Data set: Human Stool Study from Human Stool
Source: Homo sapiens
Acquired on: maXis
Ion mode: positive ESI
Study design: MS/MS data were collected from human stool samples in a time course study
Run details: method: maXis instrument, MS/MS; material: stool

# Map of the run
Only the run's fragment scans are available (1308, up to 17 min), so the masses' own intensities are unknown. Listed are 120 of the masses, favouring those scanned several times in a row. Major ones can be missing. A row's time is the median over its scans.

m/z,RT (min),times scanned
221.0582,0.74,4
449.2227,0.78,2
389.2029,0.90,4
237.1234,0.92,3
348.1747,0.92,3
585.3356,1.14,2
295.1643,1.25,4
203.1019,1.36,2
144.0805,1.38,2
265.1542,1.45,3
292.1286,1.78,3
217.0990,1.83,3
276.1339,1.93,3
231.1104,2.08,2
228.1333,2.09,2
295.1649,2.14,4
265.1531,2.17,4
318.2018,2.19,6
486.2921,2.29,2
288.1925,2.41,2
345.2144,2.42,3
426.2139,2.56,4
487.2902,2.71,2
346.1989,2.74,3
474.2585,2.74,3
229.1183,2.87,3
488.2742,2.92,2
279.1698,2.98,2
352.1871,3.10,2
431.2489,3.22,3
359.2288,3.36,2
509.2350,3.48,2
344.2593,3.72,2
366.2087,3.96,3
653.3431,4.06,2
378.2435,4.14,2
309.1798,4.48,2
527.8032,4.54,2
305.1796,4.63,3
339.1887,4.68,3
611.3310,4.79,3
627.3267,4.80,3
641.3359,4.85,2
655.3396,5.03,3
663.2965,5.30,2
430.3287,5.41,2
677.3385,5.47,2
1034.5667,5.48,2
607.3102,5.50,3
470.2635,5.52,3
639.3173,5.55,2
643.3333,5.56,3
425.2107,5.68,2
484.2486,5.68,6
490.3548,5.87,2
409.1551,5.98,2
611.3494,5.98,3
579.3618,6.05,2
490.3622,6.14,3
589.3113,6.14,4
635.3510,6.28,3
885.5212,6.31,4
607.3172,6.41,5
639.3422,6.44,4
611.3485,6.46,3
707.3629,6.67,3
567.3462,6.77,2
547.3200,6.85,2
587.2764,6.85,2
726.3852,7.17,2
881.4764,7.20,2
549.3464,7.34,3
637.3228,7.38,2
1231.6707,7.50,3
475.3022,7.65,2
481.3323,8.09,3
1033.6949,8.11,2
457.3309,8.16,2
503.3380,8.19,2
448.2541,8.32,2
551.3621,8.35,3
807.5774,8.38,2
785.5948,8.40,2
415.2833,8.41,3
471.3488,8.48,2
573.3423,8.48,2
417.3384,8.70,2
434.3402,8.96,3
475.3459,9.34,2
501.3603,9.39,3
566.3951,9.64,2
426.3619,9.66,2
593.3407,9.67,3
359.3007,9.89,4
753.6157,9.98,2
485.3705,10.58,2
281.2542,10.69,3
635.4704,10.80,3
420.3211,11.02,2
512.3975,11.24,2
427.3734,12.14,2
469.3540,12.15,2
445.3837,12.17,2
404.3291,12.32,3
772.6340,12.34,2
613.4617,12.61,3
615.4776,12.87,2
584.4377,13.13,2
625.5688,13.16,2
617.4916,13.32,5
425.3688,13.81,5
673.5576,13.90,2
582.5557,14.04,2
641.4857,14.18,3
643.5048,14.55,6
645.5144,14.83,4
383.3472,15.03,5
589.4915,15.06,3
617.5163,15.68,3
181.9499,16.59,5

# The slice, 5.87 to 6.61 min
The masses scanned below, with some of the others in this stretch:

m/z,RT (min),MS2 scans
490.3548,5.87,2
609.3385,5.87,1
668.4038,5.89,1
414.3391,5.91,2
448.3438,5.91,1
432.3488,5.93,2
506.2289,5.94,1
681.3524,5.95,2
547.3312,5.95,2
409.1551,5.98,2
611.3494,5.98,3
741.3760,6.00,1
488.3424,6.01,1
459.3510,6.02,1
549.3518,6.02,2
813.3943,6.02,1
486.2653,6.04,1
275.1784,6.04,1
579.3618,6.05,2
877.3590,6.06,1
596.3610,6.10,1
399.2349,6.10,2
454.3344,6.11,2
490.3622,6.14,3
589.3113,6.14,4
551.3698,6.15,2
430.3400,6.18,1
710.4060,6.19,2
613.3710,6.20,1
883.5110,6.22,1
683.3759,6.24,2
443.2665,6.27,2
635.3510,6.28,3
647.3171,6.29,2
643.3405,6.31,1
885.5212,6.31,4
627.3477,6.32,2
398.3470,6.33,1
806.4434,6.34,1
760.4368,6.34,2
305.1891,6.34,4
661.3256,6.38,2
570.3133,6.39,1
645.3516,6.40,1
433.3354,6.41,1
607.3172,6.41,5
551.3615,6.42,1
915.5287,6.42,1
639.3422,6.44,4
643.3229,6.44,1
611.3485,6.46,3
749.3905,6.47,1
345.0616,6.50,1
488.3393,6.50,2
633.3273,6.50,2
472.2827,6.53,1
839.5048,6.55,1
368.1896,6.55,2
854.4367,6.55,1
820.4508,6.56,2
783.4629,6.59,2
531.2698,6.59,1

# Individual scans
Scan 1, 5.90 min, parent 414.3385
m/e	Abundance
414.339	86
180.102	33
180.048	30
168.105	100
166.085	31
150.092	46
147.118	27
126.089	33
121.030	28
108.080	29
Ion formula probably C27H44NO2+. This scan alone may not settle the call. Much of the strong signal is not assigned to this ion.

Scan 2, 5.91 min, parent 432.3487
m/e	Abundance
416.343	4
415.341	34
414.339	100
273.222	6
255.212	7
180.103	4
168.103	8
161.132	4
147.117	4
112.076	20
[M+H]+ of C27H45NO3; a weak lead is CC1CNC2C(C)C3C(CC4C5CCC6CC(O)CCC6(C)C5CCC43C)OC2(O)C1 or something close to it. (p = 0.51). Class: Steroids and steroid derivatives.
Annotated peaks: 414.339: C27H44NO2+ (loss of H2O) | 273.222: C19H29O+ | 255.212: C19H27+ | 180.103: C10H14NO2+ | 168.103: C9H14NO2+ | 161.132: C12H17+ | 112.076: C6H10NO+
Possible structures for C27H45NO3 [M+H]+ (probability): CC1CNC2C(C)C3C(CC4C5CCC6CC(O)CCC6(C)C5CCC43C)OC2(O)C1 35% | CC1CNC2(CC1O)OC1CC3C4CCC5CC(O)CCC5(C)C4CCC3(C)C1C2C 6% | Peimine, CC1CCC2N(C1)CC1C3CC4C(CC(O)C5CC(O)CCC54C)C3CCC1C2(C)O 3% | none of these 56%

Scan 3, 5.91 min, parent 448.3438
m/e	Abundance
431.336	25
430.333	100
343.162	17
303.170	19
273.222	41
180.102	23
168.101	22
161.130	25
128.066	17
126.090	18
Ion formula probably C27H46NO4+. (p = 0.80). Class: Steroids and steroid derivatives.
Annotated peaks: 430.333: C27H44NO3+ (loss of H2O) | 273.222: C19H29O+ | 180.102: C10H14NO2+ | 168.101: C9H14NO2+ | 126.090: C7H12NO+

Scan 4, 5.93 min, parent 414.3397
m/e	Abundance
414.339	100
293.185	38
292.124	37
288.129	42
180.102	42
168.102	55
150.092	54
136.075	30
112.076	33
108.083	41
Ion formula probably C27H44NO2+. This scan alone may not settle the call. Much of the strong signal is not assigned to this ion.

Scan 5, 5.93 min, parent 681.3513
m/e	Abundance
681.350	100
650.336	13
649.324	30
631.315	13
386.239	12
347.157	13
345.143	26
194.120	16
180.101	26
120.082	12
Neutral losses: CH4O to 649.324.

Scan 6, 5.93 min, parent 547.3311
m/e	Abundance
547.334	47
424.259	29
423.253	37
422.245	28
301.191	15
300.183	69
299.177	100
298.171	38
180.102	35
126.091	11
C32H43N4O4+; most likely C32H42N4O4 as [M+H]+. No structure assigned. This scan alone may not settle the call. (p = 0.74).
Annotated peaks: 547.334: precursor | 423.253: C27H35O4+ | 180.102: C10H14NO2+ | 126.091: C7H12NO+

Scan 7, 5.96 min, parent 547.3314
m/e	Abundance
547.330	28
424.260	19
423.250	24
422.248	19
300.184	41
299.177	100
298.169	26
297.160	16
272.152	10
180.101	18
C32H43N4O4+; most likely C32H42N4O4 as [M+H]+. No structure assigned. This scan alone may not settle the call. (p = 0.75).
Annotated peaks: 547.330: precursor | 423.250: C27H35O4+ | 297.160: C18H21N2O2+ | 180.101: C10H14NO2+

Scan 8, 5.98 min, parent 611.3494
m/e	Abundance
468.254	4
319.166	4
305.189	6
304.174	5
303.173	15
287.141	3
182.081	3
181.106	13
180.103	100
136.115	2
C33H47N4O7+; most likely C33H46N4O7 as [M+H]+. No structure assigned. (p = 0.83). Class: Tetrapyrroles and derivatives.
Annotated peaks: 180.103: C10H14NO2+

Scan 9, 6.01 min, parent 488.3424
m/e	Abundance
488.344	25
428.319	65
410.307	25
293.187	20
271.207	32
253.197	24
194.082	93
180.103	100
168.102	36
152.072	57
Ion formula probably C29H46NO5+. This scan alone may not settle the call. (p = 0.74).
Annotated peaks: 428.319: C27H42NO3+ (loss of C2H4O2) | 410.307: C27H40NO2+ (loss of C2H6O3) | 271.207: C19H27O+ | 253.197: C19H25+ | 194.082: C10H12NO3+ | 180.103: C10H14NO2+ | 168.102: C9H14NO2+ | 152.072: C8H10NO2+

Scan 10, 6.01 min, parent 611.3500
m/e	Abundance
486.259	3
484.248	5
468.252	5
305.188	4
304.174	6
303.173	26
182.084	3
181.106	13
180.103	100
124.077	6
C33H47N4O7+; most likely C33H46N4O7 as [M+H]+. No structure assigned. (p = 0.82). Class: Tetrapyrroles and derivatives.
Annotated peaks: 180.103: C10H14NO2+ | 124.077: C7H10NO+

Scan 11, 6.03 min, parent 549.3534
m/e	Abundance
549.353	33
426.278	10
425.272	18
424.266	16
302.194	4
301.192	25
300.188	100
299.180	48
Formula candidates: C30H49N2O7+, score 0.08.

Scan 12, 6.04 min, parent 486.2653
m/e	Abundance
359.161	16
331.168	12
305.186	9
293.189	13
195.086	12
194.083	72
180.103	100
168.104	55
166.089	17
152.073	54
Ion formula probably C26H36N3O6+. This scan alone may not settle the call. (p = 0.63).
Annotated peaks: 305.186: C17H25N2O3+ | 194.083: C10H12NO3+ | 180.103: C10H14NO2+ | 168.104: C9H14NO2+

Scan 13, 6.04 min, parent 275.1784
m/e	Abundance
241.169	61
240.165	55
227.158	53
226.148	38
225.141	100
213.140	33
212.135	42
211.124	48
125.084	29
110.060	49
Likely calcium adduct ion: CaC13H28N2Na+. (p = 0.65)

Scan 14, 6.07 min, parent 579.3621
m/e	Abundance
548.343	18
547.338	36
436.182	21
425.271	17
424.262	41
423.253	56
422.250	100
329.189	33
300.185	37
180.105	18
Neutral losses: CH4O to 547.338.

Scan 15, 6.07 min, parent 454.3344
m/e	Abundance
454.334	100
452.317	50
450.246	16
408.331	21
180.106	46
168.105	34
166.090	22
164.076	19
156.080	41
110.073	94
Neutral losses: CH2O2 to 408.331.

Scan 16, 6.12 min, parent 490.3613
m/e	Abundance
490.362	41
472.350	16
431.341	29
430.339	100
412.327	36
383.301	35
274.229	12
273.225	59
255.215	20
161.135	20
Neutral losses: H2O to 472.350, C2H4O2 to 430.339.

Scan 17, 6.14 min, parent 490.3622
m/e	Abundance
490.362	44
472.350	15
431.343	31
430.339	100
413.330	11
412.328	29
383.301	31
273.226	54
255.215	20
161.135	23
Neutral losses: H2O to 472.350, C2H4O2 to 430.339.

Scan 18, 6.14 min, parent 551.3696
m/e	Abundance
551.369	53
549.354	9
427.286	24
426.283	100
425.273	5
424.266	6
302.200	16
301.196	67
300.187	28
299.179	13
Formula candidates: C30H51N2O7+, score 0.11.

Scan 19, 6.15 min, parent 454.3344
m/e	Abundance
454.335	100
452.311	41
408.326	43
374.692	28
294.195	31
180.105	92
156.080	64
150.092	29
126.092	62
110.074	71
Neutral losses: CH2O2 to 408.326.

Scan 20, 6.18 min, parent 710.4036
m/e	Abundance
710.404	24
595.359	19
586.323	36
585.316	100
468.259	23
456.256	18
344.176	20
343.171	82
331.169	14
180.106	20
Formula candidates: C37H61NO10P+, score 0.13.

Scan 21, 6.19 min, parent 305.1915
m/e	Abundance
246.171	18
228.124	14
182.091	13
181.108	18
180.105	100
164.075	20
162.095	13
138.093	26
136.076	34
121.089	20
Unassigned.

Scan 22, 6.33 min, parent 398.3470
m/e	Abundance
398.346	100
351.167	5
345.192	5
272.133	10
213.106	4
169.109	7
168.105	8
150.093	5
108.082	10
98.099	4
Fragments with one fitting formula: 108.082 C7H10N+.

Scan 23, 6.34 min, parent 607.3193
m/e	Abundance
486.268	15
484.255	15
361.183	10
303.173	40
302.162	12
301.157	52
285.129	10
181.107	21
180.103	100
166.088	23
Ion formula probably C33H43N4O7+. This scan alone may not settle the call. (p = 0.80).
Annotated peaks: 486.268: C31H36NO4+ | 484.255: C30H34N3O3+ | 285.129: C21H17O+ | 180.103: C10H14NO2+ | 166.088: C9H12NO2+

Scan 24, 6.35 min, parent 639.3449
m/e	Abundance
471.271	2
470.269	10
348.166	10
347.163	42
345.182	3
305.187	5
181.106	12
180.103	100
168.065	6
Ion formula probably C34H47N4O8+. This scan alone may not settle the call. (p = 0.71).
Annotated peaks: 180.103: C10H14NO2+ | 168.065: C8H10NO3+

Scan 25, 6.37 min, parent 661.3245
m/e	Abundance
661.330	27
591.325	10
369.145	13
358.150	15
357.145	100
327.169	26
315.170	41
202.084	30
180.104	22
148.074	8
C34H46N4NaO8+; most likely C34H46N4O8 as [M+Na]+. No structure assigned. (p = 0.74). Class: Tetrapyrroles and derivatives.
Annotated peaks: 591.325: C33H43N4O6+ (loss of CH3NaO2) | 180.104: C10H14NO2+

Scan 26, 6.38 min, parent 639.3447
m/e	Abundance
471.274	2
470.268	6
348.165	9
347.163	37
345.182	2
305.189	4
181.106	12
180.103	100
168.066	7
Appears at about the same time as scan 25, and together they fit one molecule, C34H46N4O8, as [M+Na]+ there and [M+H]+ here. That would make the ion C34H47N4O8+.
Annotated peaks: 180.103: C10H14NO2+ | 168.066: C8H10NO3+

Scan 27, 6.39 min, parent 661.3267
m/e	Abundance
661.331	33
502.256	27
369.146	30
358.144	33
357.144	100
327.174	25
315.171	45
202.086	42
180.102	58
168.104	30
C34H46N4NaO8+; most likely C34H46N4O8 as [M+Na]+. No structure assigned. (p = 0.73). Class: Tetrapyrroles and derivatives. This scan alone may not settle the call.
Annotated peaks: 180.102: C10H14NO2+ | 168.104: C9H14NO2+

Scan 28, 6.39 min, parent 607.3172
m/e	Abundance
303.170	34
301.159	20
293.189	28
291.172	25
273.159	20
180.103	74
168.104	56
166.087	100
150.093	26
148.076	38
C33H43N4O7+; most likely C33H42N4O7 as [M+H]+. No structure assigned. (p = 0.80). Class: Tetrapyrroles and derivatives.
Annotated peaks: 301.159: C22H21O+ | 273.159: C16H21N2O2+ | 180.103: C10H14NO2+ | 166.087: C9H12NO2+ | 150.093: C9H12NO+ | 148.076: C9H10NO+

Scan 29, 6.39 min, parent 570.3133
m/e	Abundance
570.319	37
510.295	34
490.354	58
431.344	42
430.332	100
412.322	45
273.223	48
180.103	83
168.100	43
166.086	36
Ion formula probably C29H48NO8S+. This scan alone may not settle the call. (p = 0.69).
Annotated peaks: 490.354: C29H48NO5+ (loss of SO3) | 168.100: C9H14NO2+ | 166.086: C9H12NO2+

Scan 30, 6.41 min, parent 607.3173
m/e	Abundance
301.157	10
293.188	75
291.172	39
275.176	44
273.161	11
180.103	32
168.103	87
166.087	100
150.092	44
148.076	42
C33H43N4O7+; most likely C33H42N4O7 as [M+H]+. No structure assigned. (p = 0.77). Class: Tetrapyrroles and derivatives. This scan alone may not settle the call.
Annotated peaks: 275.176: C16H23N2O2+ | 180.103: C10H14NO2+ | 168.103: C9H14NO2+ | 166.087: C9H12NO2+ | 150.092: C9H12NO+ | 148.076: C9H10NO+

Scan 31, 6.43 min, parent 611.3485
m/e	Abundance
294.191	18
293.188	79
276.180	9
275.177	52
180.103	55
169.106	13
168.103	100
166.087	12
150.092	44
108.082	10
Ion formula probably C33H47N4O7+. (p = 0.85). Class: Tetrapyrroles and derivatives.
Annotated peaks: 180.103: C10H14NO2+ | 168.103: C9H14NO2+ | 166.087: C9H12NO2+ | 150.092: C9H12NO+ | 108.082: C7H10N+

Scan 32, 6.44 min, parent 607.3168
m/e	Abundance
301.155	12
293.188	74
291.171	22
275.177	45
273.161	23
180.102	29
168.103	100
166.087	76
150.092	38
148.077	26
C33H43N4O7+; most likely C33H42N4O7 as [M+H]+. No structure assigned. (p = 0.74).
Annotated peaks: 291.171: C16H23N2O3+ | 273.161: C16H21N2O2+ | 180.102: C10H14NO2+ | 168.103: C9H14NO2+ | 166.087: C9H12NO2+ | 150.092: C9H12NO+ | 148.077: C9H10NO+

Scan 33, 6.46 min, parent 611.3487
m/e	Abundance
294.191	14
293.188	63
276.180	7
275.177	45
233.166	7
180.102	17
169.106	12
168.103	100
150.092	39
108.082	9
Ion formula probably C33H47N4O7+. (p = 0.85). Class: Tetrapyrroles and derivatives.
Annotated peaks: 233.166: C14H21N2O+ | 180.102: C10H14NO2+ | 168.103: C9H14NO2+ | 150.092: C9H12NO+ | 108.082: C7H10N+

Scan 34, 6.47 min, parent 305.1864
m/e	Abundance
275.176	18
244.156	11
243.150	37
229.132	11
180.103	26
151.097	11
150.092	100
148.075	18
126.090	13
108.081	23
Formula candidates: C17H25N2O3+, score 0.47. Neutral losses: CH2O to 275.176. Fragments with one fitting formula: 108.081 C7H10N+.

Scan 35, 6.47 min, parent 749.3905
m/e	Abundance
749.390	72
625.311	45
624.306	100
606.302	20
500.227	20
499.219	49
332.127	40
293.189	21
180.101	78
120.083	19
No confident match or formula.

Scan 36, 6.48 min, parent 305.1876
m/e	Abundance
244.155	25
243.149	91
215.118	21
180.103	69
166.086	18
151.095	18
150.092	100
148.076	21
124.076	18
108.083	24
Ion formula probably C17H25N2O3+. (p = 0.70).
Annotated peaks: 243.149: C15H19N2O+ (loss of C2H6O2) | 215.118: C13H15N2O+ (loss of C4H10O2) | 180.103: C10H14NO2+ | 166.086: C9H12NO2+ | 150.092: C9H12NO+ | 148.076: C9H10NO+ | 124.076: C7H10NO+ | 108.083: C7H10N+

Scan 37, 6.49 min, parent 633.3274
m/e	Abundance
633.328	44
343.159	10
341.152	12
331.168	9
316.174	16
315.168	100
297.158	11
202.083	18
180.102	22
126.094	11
C33H46N4NaO7+; most likely C33H46N4O7 as [M+Na]+. No structure assigned. (p = 0.78). Class: Tetrapyrroles and derivatives. Another ion of the same compound would help confirm this.
Annotated peaks: 180.102: C10H14NO2+

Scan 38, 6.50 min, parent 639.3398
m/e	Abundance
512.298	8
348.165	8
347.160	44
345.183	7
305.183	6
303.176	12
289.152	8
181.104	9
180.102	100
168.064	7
Comes out with scan 25, and together they fit one molecule, C34H46N4O8, as [M+Na]+ there and [M+H]+ here. The ion is then C34H47N4O8+.
Annotated peaks: 303.176: C22H23O+ | 180.102: C10H14NO2+

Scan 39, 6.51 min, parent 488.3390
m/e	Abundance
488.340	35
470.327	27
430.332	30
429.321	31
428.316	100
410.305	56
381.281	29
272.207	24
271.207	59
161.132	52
C29H46NO5+; most likely C29H45NO5 as [M+H]+. No structure assigned. (p = 0.89). Class: Steroids and steroid derivatives.
Annotated peaks: 488.340: precursor | 470.327: C29H44NO4+ (loss of H2O) | 430.332: C27H44NO3+ (loss of C2H2O2) | 428.316: C27H42NO3+ (loss of C2H4O2) | 410.305: C27H40NO2+ (loss of C2H6O3) | 381.281: C26H37O2+ | 271.207: C19H27O+ | 161.132: C12H17+
Possible structures for C29H45NO5 [M+H]+ (probability): CC(=O)OC1CCC2(C)C(CCC3C2CCC2(C)C3CC3OC4(OCC(C)CC4=NO)C(C)C32)C1 8% | CC(=O)OC1CCC2(C)C(CCC3C2CCC2(C)C3CC3OC4(CC(C)CO4)C(=NO)C(C)C32)C1 5% | none of these 87%

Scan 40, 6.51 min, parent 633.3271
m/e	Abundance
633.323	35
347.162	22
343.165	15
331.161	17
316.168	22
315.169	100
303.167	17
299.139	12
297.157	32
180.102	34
C33H46N4NaO7+; most likely C33H46N4O7 as [M+Na]+. No structure assigned. Another ion of the same compound would help confirm this. (p = 0.76)

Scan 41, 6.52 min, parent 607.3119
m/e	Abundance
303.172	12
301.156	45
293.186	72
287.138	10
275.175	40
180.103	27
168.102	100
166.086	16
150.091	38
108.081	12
C33H43N4O7+; most likely C33H42N4O7 as [M+H]+. No structure assigned. (p = 0.72).
Annotated peaks: 293.186: C16H25N2O3+ | 180.103: C10H14NO2+ | 168.102: C9H14NO2+ | 166.086: C9H12NO2+ | 150.091: C9H12NO+ | 108.081: C7H10N+

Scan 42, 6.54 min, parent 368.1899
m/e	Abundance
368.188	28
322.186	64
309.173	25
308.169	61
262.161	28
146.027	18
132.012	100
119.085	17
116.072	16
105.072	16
C19H30NO4S+; most likely C19H29NO4S as [M+H]+. No structure assigned. (p = 0.87).
Annotated peaks: 368.188: precursor | 322.186: C18H28NO2S+ (loss of CH2O2) | 308.169: C17H26NO2S+ (loss of C2H4O2) | 146.027: C5H8NO2S+ | 132.012: C4H6NO2S+ | 119.085: C9H11+ | 116.072: C5H10NO2+

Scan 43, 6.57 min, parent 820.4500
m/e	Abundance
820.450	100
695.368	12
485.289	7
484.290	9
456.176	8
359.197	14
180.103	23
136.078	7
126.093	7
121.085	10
Fragments with one fitting formula: 126.093 C7H12NO+, 121.085 C5H13O3+.

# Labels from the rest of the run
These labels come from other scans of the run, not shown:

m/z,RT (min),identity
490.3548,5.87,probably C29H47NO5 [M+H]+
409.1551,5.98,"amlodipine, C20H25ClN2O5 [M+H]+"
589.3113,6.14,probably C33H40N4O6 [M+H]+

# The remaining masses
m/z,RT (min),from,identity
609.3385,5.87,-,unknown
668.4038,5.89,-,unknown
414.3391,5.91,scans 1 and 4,tentatively C27H44NO2+ (the spectrum may be mixed)
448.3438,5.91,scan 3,tentatively C27H46NO4+
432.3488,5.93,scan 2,"tentatively CC1CNC2C(C)C3C(CC4C5CCC6CC(O)CCC6(C)C5CCC43C)OC2(O)C1 or an isomer, C27H45NO3 [M+H]+"
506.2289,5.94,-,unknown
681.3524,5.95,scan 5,unknown
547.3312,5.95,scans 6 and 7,probably C32H42N4O4 [M+H]+
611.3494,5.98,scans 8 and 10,probably C33H46N4O7 [M+H]+
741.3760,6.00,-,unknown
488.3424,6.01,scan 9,tentatively C29H46NO5+
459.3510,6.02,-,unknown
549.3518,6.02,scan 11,unknown
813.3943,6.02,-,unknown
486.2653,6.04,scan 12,tentatively C26H36N3O6+
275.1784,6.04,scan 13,probably a calcium adduct ion
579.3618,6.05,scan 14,unknown
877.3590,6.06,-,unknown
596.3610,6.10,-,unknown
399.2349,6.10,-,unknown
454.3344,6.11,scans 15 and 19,unknown
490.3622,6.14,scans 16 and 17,unknown
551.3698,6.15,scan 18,unknown
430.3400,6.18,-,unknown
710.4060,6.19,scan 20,unknown
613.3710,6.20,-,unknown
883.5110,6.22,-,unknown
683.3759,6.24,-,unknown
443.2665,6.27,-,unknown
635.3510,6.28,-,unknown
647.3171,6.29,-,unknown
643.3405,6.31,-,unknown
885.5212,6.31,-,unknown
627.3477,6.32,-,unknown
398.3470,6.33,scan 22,unknown
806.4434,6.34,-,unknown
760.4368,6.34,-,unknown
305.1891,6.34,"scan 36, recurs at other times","tentatively C17H25N2O3+ (perhaps background, or a peak's tail)"
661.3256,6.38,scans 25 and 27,probably C34H46N4O8 [M+Na]+
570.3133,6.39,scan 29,tentatively C29H48NO8S+
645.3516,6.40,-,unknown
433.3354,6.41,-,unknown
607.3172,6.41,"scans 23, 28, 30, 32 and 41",probably C33H42N4O7 [M+H]+
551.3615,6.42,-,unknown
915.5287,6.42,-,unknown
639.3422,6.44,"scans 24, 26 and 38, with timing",probably [M+H]+ of the molecule that gives 661.3256 (C34H46N4O8)
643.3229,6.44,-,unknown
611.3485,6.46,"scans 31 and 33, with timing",probably [M+H]+ of the molecule that gives 633.3273 (C33H46N4O7)
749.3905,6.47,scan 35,unknown
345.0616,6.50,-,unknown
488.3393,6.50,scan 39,probably C29H45NO5 [M+H]+
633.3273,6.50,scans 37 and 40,probably C33H46N4O7 [M+Na]+
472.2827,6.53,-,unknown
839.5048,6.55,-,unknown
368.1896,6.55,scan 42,probably C19H29NO4S [M+H]+
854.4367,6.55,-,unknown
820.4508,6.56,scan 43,unknown
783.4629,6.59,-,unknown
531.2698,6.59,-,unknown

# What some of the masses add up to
- At 6.38 min, 2 masses probably come from one molecule, C34H46N4O8: 661.3256 [M+Na]+ and 639.3422 [M+H]+.
- At 6.50 min, 2 masses probably come from one molecule, C33H46N4O7: 633.3273 [M+Na]+ and 611.3485 [M+H]+.